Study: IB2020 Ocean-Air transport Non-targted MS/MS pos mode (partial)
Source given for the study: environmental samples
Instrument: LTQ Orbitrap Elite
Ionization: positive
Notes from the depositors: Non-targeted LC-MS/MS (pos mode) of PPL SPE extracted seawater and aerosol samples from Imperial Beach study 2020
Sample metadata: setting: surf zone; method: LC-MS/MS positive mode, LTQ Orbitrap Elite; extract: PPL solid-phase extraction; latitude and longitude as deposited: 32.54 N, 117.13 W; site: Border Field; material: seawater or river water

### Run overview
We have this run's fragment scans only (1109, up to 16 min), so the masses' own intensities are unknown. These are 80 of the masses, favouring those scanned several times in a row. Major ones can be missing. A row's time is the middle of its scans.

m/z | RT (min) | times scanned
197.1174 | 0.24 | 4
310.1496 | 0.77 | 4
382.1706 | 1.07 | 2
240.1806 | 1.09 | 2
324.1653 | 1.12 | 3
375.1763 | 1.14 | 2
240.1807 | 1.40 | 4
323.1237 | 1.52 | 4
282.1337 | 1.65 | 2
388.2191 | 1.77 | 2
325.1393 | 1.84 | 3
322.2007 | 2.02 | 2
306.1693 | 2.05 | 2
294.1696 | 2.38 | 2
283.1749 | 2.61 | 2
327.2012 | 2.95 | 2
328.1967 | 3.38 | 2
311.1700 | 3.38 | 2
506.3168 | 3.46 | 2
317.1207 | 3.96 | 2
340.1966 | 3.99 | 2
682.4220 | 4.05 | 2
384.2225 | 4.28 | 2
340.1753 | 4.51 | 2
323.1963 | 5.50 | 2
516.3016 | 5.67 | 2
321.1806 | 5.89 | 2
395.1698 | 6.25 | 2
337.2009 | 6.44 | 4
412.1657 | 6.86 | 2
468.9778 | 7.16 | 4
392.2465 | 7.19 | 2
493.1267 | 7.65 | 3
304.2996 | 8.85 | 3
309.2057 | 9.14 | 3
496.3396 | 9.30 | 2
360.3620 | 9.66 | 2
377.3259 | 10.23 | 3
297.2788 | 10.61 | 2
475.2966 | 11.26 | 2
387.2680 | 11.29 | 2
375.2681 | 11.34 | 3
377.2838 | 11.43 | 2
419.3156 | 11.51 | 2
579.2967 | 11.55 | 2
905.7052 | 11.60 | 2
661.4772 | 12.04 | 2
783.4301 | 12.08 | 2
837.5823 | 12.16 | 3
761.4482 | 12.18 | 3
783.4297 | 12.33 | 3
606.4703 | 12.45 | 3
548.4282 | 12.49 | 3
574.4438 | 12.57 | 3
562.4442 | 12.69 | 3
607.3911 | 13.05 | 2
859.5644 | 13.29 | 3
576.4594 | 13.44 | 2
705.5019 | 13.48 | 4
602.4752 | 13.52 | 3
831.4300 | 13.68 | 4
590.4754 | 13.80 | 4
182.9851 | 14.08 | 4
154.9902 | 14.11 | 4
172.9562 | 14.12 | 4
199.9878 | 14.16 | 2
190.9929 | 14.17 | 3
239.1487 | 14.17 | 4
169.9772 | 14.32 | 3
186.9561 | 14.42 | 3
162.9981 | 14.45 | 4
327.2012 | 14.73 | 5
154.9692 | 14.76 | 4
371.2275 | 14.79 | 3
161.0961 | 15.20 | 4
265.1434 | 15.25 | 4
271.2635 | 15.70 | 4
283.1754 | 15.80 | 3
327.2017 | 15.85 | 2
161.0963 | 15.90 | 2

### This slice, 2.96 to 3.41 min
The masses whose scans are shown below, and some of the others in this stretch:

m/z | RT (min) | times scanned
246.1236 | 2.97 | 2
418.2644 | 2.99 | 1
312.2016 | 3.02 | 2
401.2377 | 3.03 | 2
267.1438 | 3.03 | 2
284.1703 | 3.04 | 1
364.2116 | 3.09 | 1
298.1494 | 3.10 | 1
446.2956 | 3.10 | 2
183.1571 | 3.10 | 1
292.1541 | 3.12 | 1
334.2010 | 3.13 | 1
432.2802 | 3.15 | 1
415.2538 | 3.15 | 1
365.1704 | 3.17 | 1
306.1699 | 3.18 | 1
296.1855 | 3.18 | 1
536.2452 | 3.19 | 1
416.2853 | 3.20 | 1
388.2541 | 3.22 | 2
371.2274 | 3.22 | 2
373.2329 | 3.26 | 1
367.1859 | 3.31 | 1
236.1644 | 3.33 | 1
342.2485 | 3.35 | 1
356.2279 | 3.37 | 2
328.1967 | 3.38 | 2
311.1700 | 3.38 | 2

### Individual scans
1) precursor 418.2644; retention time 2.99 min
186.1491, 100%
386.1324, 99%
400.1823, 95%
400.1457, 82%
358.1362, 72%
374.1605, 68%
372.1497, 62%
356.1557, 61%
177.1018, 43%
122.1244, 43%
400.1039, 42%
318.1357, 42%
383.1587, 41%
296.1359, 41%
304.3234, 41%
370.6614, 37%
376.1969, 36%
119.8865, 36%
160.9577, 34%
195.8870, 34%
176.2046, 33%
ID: Composition C17H40NO10+; not identified further. A better scan would help confirm this.

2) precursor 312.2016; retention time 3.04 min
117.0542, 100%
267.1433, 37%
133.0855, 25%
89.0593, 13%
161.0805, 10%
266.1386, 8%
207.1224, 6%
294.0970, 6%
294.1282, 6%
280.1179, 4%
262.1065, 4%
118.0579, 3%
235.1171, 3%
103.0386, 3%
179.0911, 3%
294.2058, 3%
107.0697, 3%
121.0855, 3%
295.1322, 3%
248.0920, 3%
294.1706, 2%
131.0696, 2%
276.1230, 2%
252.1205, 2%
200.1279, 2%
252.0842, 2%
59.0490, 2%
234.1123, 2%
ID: Ion C13H30NO7+, likely [M+NH4]+ of C13H26O7; structure open. Estimated probability 0.90.
Fragment ions:
m/z 267.1433 C11H23O7+
m/z 207.1224 C9H19O5+
m/z 161.0805 C7H13O4+
m/z 133.0855 C6H13O3+
m/z 117.0542 C5H9O3+
m/z 89.0593 C4H9O2+
Chance of each structure for C13H26O7 [M+NH4]+:
0.08 CCOCCOCCOCCOCCOCC(=O)OC
0.07 CCOC(=O)CCOCCOCCOCCOCCO
0.85 other

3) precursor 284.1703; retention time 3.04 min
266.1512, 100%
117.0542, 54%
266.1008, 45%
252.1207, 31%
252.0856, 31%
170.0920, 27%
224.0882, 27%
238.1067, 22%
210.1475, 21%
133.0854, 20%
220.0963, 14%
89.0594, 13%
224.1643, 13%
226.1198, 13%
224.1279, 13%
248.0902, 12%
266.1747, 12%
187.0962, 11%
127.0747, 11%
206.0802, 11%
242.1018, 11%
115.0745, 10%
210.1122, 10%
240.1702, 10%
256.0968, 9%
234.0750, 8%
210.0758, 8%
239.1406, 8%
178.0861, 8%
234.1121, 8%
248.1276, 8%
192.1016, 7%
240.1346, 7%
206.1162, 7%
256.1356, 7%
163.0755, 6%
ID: Composition C11H26NO7+; not identified further. A better scan would help confirm this.

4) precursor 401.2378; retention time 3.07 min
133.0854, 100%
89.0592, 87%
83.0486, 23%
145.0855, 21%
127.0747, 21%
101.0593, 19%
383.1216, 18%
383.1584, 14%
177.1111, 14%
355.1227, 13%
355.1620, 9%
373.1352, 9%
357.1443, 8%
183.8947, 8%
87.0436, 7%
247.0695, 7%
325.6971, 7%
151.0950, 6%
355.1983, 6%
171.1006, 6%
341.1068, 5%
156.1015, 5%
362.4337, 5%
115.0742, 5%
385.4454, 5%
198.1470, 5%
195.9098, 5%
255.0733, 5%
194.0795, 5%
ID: Best ion formula, uncertain: C17H37O10+. Estimated probability 0.67.
Fragment ions:
m/z 177.1111 C8H17O4+
m/z 171.1006 C9H15O3+
m/z 151.0950 C6H15O4+
m/z 145.0855 C7H13O3+
m/z 133.0854 C6H13O3+
m/z 127.0747 C7H11O2+
m/z 115.0742 C6H11O2+
m/z 101.0593 C5H9O2+
m/z 89.0592 C4H9O2+
m/z 87.0436 C4H7O2+
m/z 83.0486 C5H7O+
Chance of each structure for C17H36O10 [M+H]+:
0.06 OCCOCCOCC(COCCO)(COCCO)COCCOCCO
0.05 OCCOCCOCCOCC(CO)(COCCO)COCCOCCO
0.89 other

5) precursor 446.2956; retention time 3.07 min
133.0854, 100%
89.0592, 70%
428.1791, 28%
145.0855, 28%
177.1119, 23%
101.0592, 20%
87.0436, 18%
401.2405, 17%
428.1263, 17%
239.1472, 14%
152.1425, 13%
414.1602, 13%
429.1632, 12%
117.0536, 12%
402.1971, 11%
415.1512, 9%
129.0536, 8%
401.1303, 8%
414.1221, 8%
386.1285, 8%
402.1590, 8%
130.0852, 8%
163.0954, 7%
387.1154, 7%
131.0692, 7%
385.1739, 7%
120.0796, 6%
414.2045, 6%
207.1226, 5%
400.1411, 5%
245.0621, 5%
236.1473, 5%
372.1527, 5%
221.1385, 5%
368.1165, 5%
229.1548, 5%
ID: Ion C19H44NO10+, likely [M+NH4]+ of C19H40O10; structure open. Estimated probability 0.79. Likely class: Organooxygen compounds. A better scan would help confirm this.
Fragment ions:
m/z 239.1472 C10H23O6+
m/z 236.1473 C10H22NO5+
m/z 207.1226 C9H19O5+
m/z 177.1119 C8H17O4+
m/z 163.0954 C7H15O4+
m/z 152.1425 C10H18N+
m/z 145.0855 C7H13O3+
m/z 133.0854 C6H13O3+
m/z 131.0692 C6H11O3+
m/z 129.0536 C6H9O3+
m/z 117.0536 C5H9O3+
m/z 101.0592 C5H9O2+
m/z 89.0592 C4H9O2+
m/z 87.0436 C4H7O2+
Chance of each structure for C19H40O10 [M+NH4]+:
0.37 nonaethylene glycol monomethyl ether, COCCOCCOCCOCCOCCOCCOCCOCCOCCO
0.63 other

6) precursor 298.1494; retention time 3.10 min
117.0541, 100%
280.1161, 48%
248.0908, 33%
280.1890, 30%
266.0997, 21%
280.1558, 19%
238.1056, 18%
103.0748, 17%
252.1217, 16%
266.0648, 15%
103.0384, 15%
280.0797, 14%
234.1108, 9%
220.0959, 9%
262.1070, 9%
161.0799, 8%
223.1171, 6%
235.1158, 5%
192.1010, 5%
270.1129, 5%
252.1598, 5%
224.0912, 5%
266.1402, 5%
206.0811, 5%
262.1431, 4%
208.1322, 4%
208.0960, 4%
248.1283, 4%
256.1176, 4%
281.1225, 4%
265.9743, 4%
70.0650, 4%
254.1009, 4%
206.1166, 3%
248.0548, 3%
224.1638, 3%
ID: Best ion formula, uncertain: C11H24NO8+.

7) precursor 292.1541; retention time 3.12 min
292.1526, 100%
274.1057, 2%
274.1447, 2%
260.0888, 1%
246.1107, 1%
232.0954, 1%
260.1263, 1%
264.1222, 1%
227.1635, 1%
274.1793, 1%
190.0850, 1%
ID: Best ion formula, uncertain: C16H22NO4+. This spectrum alone may not be enough to confirm it.

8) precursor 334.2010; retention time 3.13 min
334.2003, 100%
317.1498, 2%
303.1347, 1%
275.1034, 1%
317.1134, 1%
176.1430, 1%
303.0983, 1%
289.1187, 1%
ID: Best ion formula, uncertain: C19H28NO4+. A better scan would help confirm this.

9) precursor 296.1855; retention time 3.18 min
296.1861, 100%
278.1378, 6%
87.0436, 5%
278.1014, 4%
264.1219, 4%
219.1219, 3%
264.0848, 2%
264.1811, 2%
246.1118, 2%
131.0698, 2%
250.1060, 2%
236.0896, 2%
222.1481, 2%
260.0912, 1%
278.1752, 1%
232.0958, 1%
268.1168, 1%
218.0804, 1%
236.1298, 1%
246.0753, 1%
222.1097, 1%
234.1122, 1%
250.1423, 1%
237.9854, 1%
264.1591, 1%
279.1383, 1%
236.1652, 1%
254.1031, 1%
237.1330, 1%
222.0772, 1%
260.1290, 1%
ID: Neutral losses: CH4O to 264.1591, C2H6O to 250.1423. Fragments with one fitting formula: 131.0698 C6H11O3+, 87.0436 C4H7O2+. No confident formula. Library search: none.

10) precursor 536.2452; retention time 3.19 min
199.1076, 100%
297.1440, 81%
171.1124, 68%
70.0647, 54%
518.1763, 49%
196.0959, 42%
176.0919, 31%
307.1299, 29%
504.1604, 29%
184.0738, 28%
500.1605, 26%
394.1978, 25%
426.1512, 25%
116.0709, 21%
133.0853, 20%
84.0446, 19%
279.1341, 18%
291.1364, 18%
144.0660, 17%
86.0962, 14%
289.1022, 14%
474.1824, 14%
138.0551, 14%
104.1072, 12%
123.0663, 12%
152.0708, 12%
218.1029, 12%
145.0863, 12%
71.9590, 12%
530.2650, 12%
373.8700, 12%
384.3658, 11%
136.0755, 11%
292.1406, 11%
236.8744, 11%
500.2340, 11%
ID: Fragments with one fitting formula: 171.1124 C8H15N2O2+, 136.0755 C8H10NO+, 133.0853 C6H13O3+, 123.0663 C5H7N4+, 86.0962 C5H12N+, 70.0647 C4H8N+. No confident formula. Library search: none.

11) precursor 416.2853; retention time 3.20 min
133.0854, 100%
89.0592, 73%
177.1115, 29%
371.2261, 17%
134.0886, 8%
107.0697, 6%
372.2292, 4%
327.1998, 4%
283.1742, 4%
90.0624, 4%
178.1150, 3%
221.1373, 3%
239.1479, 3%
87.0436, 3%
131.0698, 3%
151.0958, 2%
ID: Ion C18H42NO9+, likely [M+NH4]+ of C18H38O9; structure open. Estimated probability 0.84. Likely class: Organooxygen compounds.
Fragment ions:
m/z 371.2261 C16H35O9+
m/z 327.1998 C14H31O8+
m/z 283.1742 C12H27O7+
m/z 177.1115 C8H17O4+
m/z 133.0854 C6H13O3+
m/z 107.0697 C4H11O3+
m/z 89.0592 C4H9O2+
Chance of each structure for C18H38O9 [M+NH4]+:
0.41 3,6,9,12,15,18,21,24-octaoxahexacosan-1-ol, CCOCCOCCOCCOCCOCCOCCOCCOCCO
0.59 other

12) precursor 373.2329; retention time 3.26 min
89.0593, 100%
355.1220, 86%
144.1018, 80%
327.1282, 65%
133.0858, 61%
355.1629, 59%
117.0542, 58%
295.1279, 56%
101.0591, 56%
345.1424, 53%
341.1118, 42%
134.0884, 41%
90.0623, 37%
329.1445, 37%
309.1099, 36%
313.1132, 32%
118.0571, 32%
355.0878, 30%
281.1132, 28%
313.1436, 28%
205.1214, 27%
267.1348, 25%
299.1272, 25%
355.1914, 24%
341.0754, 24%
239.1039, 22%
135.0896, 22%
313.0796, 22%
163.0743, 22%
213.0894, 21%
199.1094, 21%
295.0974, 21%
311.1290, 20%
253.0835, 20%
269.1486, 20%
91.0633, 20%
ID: Best ion formula, uncertain: C18H33N2O6+.

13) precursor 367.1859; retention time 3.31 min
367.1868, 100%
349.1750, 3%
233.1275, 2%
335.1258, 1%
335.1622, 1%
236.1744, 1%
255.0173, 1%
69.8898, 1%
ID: Neutral losses: H2O to 349.1750. Tentative formulas, best first: C18H27N2O6+ 0.78. Top candidate: [M+H]+ of C18H26N2O6. If C18H27N2O6+: assigned ions: 349.1750 C18H25N2O5+, 233.1275 C13H17N2O2+. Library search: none.

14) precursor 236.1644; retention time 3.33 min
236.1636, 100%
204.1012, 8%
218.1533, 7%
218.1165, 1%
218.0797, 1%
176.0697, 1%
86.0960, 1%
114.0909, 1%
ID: Best ion formula, uncertain: C14H22NO2+.

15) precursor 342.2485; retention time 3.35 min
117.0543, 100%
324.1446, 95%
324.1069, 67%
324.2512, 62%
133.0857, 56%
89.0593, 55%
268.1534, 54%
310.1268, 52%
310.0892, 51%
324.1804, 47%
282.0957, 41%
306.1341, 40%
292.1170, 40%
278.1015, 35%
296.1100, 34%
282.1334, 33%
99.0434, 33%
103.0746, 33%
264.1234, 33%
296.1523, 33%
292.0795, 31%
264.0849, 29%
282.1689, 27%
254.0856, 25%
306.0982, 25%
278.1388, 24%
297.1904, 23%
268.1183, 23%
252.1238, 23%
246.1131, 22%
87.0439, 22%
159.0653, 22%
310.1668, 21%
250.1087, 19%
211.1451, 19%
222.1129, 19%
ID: Best ion formula, uncertain: C15H36NO7+. A better scan would help confirm this.

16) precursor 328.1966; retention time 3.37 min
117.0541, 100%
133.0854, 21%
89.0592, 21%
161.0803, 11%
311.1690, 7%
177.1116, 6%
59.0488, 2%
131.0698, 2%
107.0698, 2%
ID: [M+NH4]+ of C13H26O8, probably COC(=O)COCCOCCOCCOCCOCCO. Estimated probability 0.73. Likely class: Carboxylic acids and derivatives.
Fragment ions:
m/z 311.1690 C13H27O8+
m/z 177.1116 C8H17O4+ from *CCOCCOCCOCCO
m/z 161.0803 C7H13O4+
m/z 133.0854 C6H13O3+ from *CCOCCOCCO
m/z 117.0541 C5H9O3+
m/z 89.0592 C4H9O2+ from *CCOCCO
Chance of each structure for C13H26O8 [M+NH4]+:
0.73 COC(=O)COCCOCCOCCOCCOCCO
0.27 other

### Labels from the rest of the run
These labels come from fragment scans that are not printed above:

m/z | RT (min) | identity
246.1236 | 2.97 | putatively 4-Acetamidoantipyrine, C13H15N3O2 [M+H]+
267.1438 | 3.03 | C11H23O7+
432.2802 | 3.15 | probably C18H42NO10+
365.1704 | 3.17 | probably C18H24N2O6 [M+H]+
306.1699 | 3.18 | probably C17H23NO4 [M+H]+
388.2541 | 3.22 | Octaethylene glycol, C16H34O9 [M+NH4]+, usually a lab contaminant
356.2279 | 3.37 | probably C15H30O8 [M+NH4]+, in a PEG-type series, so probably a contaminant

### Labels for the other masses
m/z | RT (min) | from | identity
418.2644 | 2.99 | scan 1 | probably C17H40NO10+
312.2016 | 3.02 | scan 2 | probably C13H26O7 [M+NH4]+, in a PEG-type series, so probably a contaminant
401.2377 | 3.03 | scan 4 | tentatively C17H37O10+
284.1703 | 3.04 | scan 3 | probably C11H26NO7+, in a PEG-type series, so probably a contaminant
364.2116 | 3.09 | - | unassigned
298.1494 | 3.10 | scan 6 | tentatively C11H24NO8+
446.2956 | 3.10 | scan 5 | probably C19H40O10 [M+NH4]+
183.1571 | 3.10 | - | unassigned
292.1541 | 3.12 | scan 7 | tentatively C16H22NO4+
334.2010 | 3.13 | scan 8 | tentatively C19H28NO4+
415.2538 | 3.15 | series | probably an ethoxylated polymer, one of a series with steps of C2H4O
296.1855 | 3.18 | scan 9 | unassigned
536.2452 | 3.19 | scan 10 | unassigned
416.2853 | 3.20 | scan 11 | probably C18H38O9 [M+NH4]+, in a PEG-type series, so probably a contaminant
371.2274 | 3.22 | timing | probably [M+H]+ of the molecule that gives 388.2541 (Octaethylene glycol), usually a lab contaminant
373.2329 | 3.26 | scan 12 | tentatively C18H33N2O6+
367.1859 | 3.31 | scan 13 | unassigned
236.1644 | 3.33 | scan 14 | tentatively C14H22NO2+
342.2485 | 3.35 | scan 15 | tentatively C15H36NO7+
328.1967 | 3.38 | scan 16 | likely COC(=O)COCCOCCOCCOCCOCCO, C13H26O8 [M+NH4]+, usually a lab contaminant
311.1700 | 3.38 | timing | probably [M+H]+ of the molecule that gives 328.1967 (likely COC(=O)COCCOCCOCCOCCOCCO), usually a lab contaminant

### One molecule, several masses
- At 3.22 min, 2 masses probably come from one molecule, Octaethylene glycol (C16H34O9), usually a lab contaminant: 388.2541 [M+NH4]+ and 371.2274 [M+H]+.
- At 3.38 min, 2 masses probably come from one molecule, likely COC(=O)COCCOCCOCCOCCOCCO (C13H26O8), usually a lab contaminant: 328.1967 [M+NH4]+ and 311.1700 [M+H]+.